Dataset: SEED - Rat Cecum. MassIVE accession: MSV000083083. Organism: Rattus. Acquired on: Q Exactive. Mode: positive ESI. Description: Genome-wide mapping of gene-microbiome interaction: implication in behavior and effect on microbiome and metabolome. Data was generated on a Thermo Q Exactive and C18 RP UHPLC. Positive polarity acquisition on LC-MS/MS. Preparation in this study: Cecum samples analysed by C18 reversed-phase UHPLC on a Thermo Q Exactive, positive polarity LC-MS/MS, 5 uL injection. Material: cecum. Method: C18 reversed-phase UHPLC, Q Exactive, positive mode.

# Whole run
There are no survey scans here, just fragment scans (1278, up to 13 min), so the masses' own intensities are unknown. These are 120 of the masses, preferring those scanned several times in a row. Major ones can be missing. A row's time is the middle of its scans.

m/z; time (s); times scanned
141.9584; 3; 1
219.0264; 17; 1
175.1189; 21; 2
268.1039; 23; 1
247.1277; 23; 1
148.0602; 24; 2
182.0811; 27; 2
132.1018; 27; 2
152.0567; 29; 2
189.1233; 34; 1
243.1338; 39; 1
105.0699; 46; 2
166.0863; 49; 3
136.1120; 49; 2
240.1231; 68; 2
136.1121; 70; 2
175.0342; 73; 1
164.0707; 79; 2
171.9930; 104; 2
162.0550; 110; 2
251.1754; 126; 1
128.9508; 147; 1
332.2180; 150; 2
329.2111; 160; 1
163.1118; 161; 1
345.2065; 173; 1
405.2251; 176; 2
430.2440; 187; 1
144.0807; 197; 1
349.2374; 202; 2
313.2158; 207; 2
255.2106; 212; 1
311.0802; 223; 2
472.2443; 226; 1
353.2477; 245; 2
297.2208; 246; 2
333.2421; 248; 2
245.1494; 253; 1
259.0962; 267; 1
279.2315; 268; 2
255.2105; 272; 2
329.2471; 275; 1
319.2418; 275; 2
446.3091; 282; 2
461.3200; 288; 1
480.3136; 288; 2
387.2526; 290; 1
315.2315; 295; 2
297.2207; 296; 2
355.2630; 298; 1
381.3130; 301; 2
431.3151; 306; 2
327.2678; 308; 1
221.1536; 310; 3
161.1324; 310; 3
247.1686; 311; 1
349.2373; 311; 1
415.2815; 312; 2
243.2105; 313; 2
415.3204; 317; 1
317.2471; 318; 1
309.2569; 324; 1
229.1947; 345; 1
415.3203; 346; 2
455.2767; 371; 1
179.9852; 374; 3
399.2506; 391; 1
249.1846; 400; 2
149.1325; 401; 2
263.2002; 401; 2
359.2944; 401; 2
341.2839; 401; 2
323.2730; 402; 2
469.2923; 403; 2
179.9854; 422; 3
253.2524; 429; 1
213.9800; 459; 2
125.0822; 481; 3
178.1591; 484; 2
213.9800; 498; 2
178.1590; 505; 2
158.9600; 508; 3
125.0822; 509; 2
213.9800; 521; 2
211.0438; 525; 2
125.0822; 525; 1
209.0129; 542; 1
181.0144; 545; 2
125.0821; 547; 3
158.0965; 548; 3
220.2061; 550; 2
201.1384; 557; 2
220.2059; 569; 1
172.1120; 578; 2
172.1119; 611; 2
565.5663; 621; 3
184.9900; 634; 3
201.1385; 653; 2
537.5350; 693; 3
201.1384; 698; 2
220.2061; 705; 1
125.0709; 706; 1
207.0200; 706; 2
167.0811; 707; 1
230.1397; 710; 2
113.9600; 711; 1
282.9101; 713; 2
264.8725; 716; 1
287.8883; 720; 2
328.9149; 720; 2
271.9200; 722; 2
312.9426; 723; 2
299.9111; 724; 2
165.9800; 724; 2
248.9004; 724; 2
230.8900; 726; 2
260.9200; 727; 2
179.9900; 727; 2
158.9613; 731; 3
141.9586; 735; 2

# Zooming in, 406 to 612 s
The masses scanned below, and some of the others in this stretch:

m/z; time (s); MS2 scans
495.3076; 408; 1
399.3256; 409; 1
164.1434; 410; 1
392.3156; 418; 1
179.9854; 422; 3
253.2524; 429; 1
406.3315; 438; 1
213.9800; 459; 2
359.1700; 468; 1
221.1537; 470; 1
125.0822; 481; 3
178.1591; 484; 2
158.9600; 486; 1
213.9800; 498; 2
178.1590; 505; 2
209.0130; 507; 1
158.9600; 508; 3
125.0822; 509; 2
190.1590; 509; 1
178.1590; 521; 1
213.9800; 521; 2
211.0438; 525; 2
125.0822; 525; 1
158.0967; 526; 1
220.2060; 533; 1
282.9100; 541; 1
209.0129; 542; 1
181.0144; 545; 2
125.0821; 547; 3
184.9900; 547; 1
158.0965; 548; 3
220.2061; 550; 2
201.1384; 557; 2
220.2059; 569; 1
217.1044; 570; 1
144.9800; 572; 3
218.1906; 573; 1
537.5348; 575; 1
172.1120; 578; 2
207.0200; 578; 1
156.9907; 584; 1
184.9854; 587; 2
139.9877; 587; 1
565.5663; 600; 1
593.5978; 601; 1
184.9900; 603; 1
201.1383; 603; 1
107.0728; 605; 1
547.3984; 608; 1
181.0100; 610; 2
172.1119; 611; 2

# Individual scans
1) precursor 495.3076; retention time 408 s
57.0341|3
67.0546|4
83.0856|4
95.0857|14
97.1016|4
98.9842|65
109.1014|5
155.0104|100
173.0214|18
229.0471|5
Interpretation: Ion C24H48O8P+, likely [M+H]+ of C24H47O8P; structure open. Estimated probability 0.99. Class: Glycerophospholipids.
Peak formulas, by exact mass:
m/z 229.0471 C6H14O7P+
m/z 173.0214 C3H10O6P+
m/z 155.0104 C3H8O5P+
m/z 109.1014 C8H13+
m/z 98.9842 H4O4P+
m/z 95.0857 C7H11+

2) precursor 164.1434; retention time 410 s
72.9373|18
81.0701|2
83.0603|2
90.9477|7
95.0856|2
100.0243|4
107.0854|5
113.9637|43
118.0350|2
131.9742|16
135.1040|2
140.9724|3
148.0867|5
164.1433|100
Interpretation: Reads as inorganic or metal-containing ion. A better scan would help confirm this. Estimated probability 0.78.

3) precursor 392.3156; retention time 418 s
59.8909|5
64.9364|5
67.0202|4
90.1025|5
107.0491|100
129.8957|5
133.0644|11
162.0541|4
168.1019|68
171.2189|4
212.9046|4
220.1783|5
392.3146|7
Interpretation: Ion C24H42NO3+, likely [M+H]+ of C24H41NO3; structure open. Estimated probability 0.97. Class: Benzene and substituted derivatives.
Candidates for C24H41NO3 [M+H]+, with the chance of each:
0.16 CCCCCCCCCCCCCCC(=O)NC(CO)Cc1ccc(O)cc1 (in silico)
0.84 not listed
Peak formulas, by exact mass:
m/z 392.3146 precursor
m/z 168.1019 C9H14NO2+
m/z 162.0541 C9H8NO2+
m/z 133.0644 C9H9O+
m/z 107.0491 C7H7O+

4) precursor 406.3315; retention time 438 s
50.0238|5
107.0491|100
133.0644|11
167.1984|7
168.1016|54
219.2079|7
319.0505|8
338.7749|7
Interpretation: Ion C25H44NO3+, likely [M+H]+ of C25H43NO3; structure open. Estimated probability 0.98. Class: Benzene and substituted derivatives.
Candidates for C25H43NO3 [M+H]+, with the chance of each:
0.17 CCCCCCCCCCCCCCCC(=O)NC(CO)Cc1ccc(O)cc1 (in silico)
0.83 not listed
Peak formulas, by exact mass:
m/z 168.1016 C9H14NO2+
m/z 133.0644 C9H9O+
m/z 107.0491 C7H7O+

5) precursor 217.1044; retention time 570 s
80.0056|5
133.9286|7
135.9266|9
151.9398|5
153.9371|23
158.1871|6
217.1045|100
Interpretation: Reads as inorganic or metal-containing ion. Estimated probability 0.80.

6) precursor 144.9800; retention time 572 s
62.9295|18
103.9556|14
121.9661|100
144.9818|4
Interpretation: Reads as inorganic or metal-containing ion. A better scan would help confirm this. Estimated probability 0.78.

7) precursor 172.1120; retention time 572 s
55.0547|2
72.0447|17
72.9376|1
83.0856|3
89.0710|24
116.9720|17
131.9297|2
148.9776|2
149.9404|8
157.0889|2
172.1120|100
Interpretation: Best ion formula, uncertain: C12H14N+. This ion alone may not settle the call.

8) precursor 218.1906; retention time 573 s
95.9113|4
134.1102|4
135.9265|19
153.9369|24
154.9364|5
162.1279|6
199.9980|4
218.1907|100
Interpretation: Best ion formula, uncertain: C15H24N+. A better scan would help confirm this.

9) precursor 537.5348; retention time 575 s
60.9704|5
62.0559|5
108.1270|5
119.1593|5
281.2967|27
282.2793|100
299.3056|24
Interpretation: Likely N-[2-(hexadecanoylamino)ethyl]hexadecanamide, CCCCCCCCCCCCCCCC(=O)NCCNC(=O)CCCCCCCCCCCCCCC or a close isomer (C34H68N2O2, [M+H]+). Estimated probability 0.72. Class: Fatty Acyls.
Peak formulas, by exact mass:
m/z 299.3056 C18H39N2O+
m/z 282.2793 C18H36NO+

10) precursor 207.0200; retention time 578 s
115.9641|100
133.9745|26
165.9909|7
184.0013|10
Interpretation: Reads as inorganic or metal-containing ion. A better scan would help confirm this. Estimated probability 0.78.

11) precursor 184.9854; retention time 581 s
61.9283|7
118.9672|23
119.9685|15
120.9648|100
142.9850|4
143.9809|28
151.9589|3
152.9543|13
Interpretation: Reads as inorganic or metal-containing ion. Estimated probability 0.80.

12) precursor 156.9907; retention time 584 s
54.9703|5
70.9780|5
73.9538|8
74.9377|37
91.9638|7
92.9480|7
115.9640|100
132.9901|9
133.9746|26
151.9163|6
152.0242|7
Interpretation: Reads as inorganic or metal-containing ion. Estimated probability 0.80.

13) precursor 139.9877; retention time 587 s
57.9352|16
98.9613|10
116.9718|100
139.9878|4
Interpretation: Reads as inorganic or metal-containing ion. Estimated probability 0.80.

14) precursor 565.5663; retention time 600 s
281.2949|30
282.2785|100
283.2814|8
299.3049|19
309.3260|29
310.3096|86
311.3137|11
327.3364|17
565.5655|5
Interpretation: Likely N-[2-(hexadecanoylamino)ethyl]octadecanamide, CCCCCCCCCCCCCCCCCC(=O)NCCNC(=O)CCCCCCCCCCCCCCC or a close isomer (C36H72N2O2, [M+H]+). Estimated probability 0.73. Class: Fatty Acyls.
Peak formulas, by exact mass:
m/z 565.5655 precursor
m/z 327.3364 C20H43N2O+
m/z 310.3096 C20H40NO+
m/z 309.3260 C20H41N2+
m/z 299.3049 C18H39N2O+
m/z 282.2785 C18H36NO+
m/z 281.2949 C18H37N2+

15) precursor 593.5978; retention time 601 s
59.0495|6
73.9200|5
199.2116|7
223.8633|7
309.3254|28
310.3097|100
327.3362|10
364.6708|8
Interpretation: Likely CCCCCCCCCCCCCCCCCC(=O)NCCNC(=O)CCCCCCCCCCCCCCCCC or a close isomer (C38H76N2O2, [M+H]+). Estimated probability 0.73. Class: Fatty Acyls.
Peak formulas, by exact mass:
m/z 327.3362 C20H43N2O+
m/z 310.3097 C20H40NO+
m/z 309.3254 C20H41N2+
m/z 59.0495 C3H7O+

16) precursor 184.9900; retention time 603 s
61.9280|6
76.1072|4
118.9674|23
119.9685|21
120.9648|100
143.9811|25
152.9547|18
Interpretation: Reads as inorganic or metal-containing ion. Estimated probability 0.80.

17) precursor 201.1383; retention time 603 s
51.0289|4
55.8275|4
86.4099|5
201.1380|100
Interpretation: Best ion formula, uncertain: C13H17N2+. A better scan would help confirm this.

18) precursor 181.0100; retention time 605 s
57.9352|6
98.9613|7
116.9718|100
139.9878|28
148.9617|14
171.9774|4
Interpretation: Reads as inorganic or metal-containing ion. Estimated probability 0.80.

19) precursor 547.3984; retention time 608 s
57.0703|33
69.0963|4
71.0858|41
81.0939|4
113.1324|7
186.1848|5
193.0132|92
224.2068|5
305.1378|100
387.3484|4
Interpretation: Ion C33H55O6+, likely [M+H]+ of C33H54O6; structure open. Estimated probability 1.00. Class: Benzene and substituted derivatives.
Peak formulas, by exact mass:
m/z 305.1378 C17H21O5+
m/z 193.0132 C9H5O5+
m/z 113.1324 C8H17+
m/z 71.0858 C5H11+
m/z 57.0703 C4H9+

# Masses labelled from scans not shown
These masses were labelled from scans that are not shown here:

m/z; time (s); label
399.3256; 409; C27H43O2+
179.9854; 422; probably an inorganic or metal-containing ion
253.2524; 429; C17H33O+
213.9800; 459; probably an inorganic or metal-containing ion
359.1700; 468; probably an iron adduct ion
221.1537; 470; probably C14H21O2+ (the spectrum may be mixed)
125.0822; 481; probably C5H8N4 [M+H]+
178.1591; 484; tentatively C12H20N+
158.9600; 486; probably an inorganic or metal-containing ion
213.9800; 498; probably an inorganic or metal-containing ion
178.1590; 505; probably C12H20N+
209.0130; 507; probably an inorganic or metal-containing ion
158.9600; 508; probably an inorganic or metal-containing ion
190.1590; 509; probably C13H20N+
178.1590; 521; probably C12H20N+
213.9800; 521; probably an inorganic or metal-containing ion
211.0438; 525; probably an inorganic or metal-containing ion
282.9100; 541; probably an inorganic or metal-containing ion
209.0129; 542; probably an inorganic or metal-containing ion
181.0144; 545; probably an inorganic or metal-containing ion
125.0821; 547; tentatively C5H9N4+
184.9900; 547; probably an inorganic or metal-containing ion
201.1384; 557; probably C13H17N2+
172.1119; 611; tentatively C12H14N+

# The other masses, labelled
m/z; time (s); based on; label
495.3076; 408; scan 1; probably C24H47O8P [M+H]+
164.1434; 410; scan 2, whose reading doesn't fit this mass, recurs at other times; unassigned (perhaps background, or a peak's tail)
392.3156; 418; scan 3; probably C24H41NO3 [M+H]+
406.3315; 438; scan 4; probably C25H43NO3 [M+H]+
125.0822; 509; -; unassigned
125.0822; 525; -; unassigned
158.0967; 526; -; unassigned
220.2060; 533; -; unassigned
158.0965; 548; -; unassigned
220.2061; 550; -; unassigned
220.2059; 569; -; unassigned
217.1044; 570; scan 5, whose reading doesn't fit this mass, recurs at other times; unassigned (perhaps background, or a peak's tail)
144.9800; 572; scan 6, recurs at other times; probably an inorganic or metal-containing ion (perhaps background, or a peak's tail)
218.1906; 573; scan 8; tentatively C15H24N+
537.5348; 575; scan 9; likely N-[2-(hexadecanoylamino)ethyl]hexadecanamide or an isomer, C34H68N2O2 [M+H]+, usually a lab contaminant
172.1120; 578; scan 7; tentatively C12H14N+
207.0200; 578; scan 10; probably an inorganic or metal-containing ion
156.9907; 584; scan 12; probably an inorganic or metal-containing ion
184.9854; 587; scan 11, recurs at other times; probably an inorganic or metal-containing ion (perhaps background, or a peak's tail)
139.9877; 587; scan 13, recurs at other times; probably an inorganic or metal-containing ion (perhaps background, or a peak's tail)
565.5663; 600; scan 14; likely N-[2-(hexadecanoylamino)ethyl]octadecanamide or an isomer, C36H72N2O2 [M+H]+, usually a lab contaminant
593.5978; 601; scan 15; likely CCCCCCCCCCCCCCCCCC(=O)NCCNC(=O)CCCCCCCCCCCCCCCCC or an isomer, C38H76N2O2 [M+H]+, usually a lab contaminant
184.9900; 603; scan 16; probably an inorganic or metal-containing ion
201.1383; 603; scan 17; tentatively C13H17N2+
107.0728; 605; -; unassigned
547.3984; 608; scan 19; probably C33H54O6 [M+H]+
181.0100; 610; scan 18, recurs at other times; probably an inorganic or metal-containing ion (perhaps background, or a peak's tail)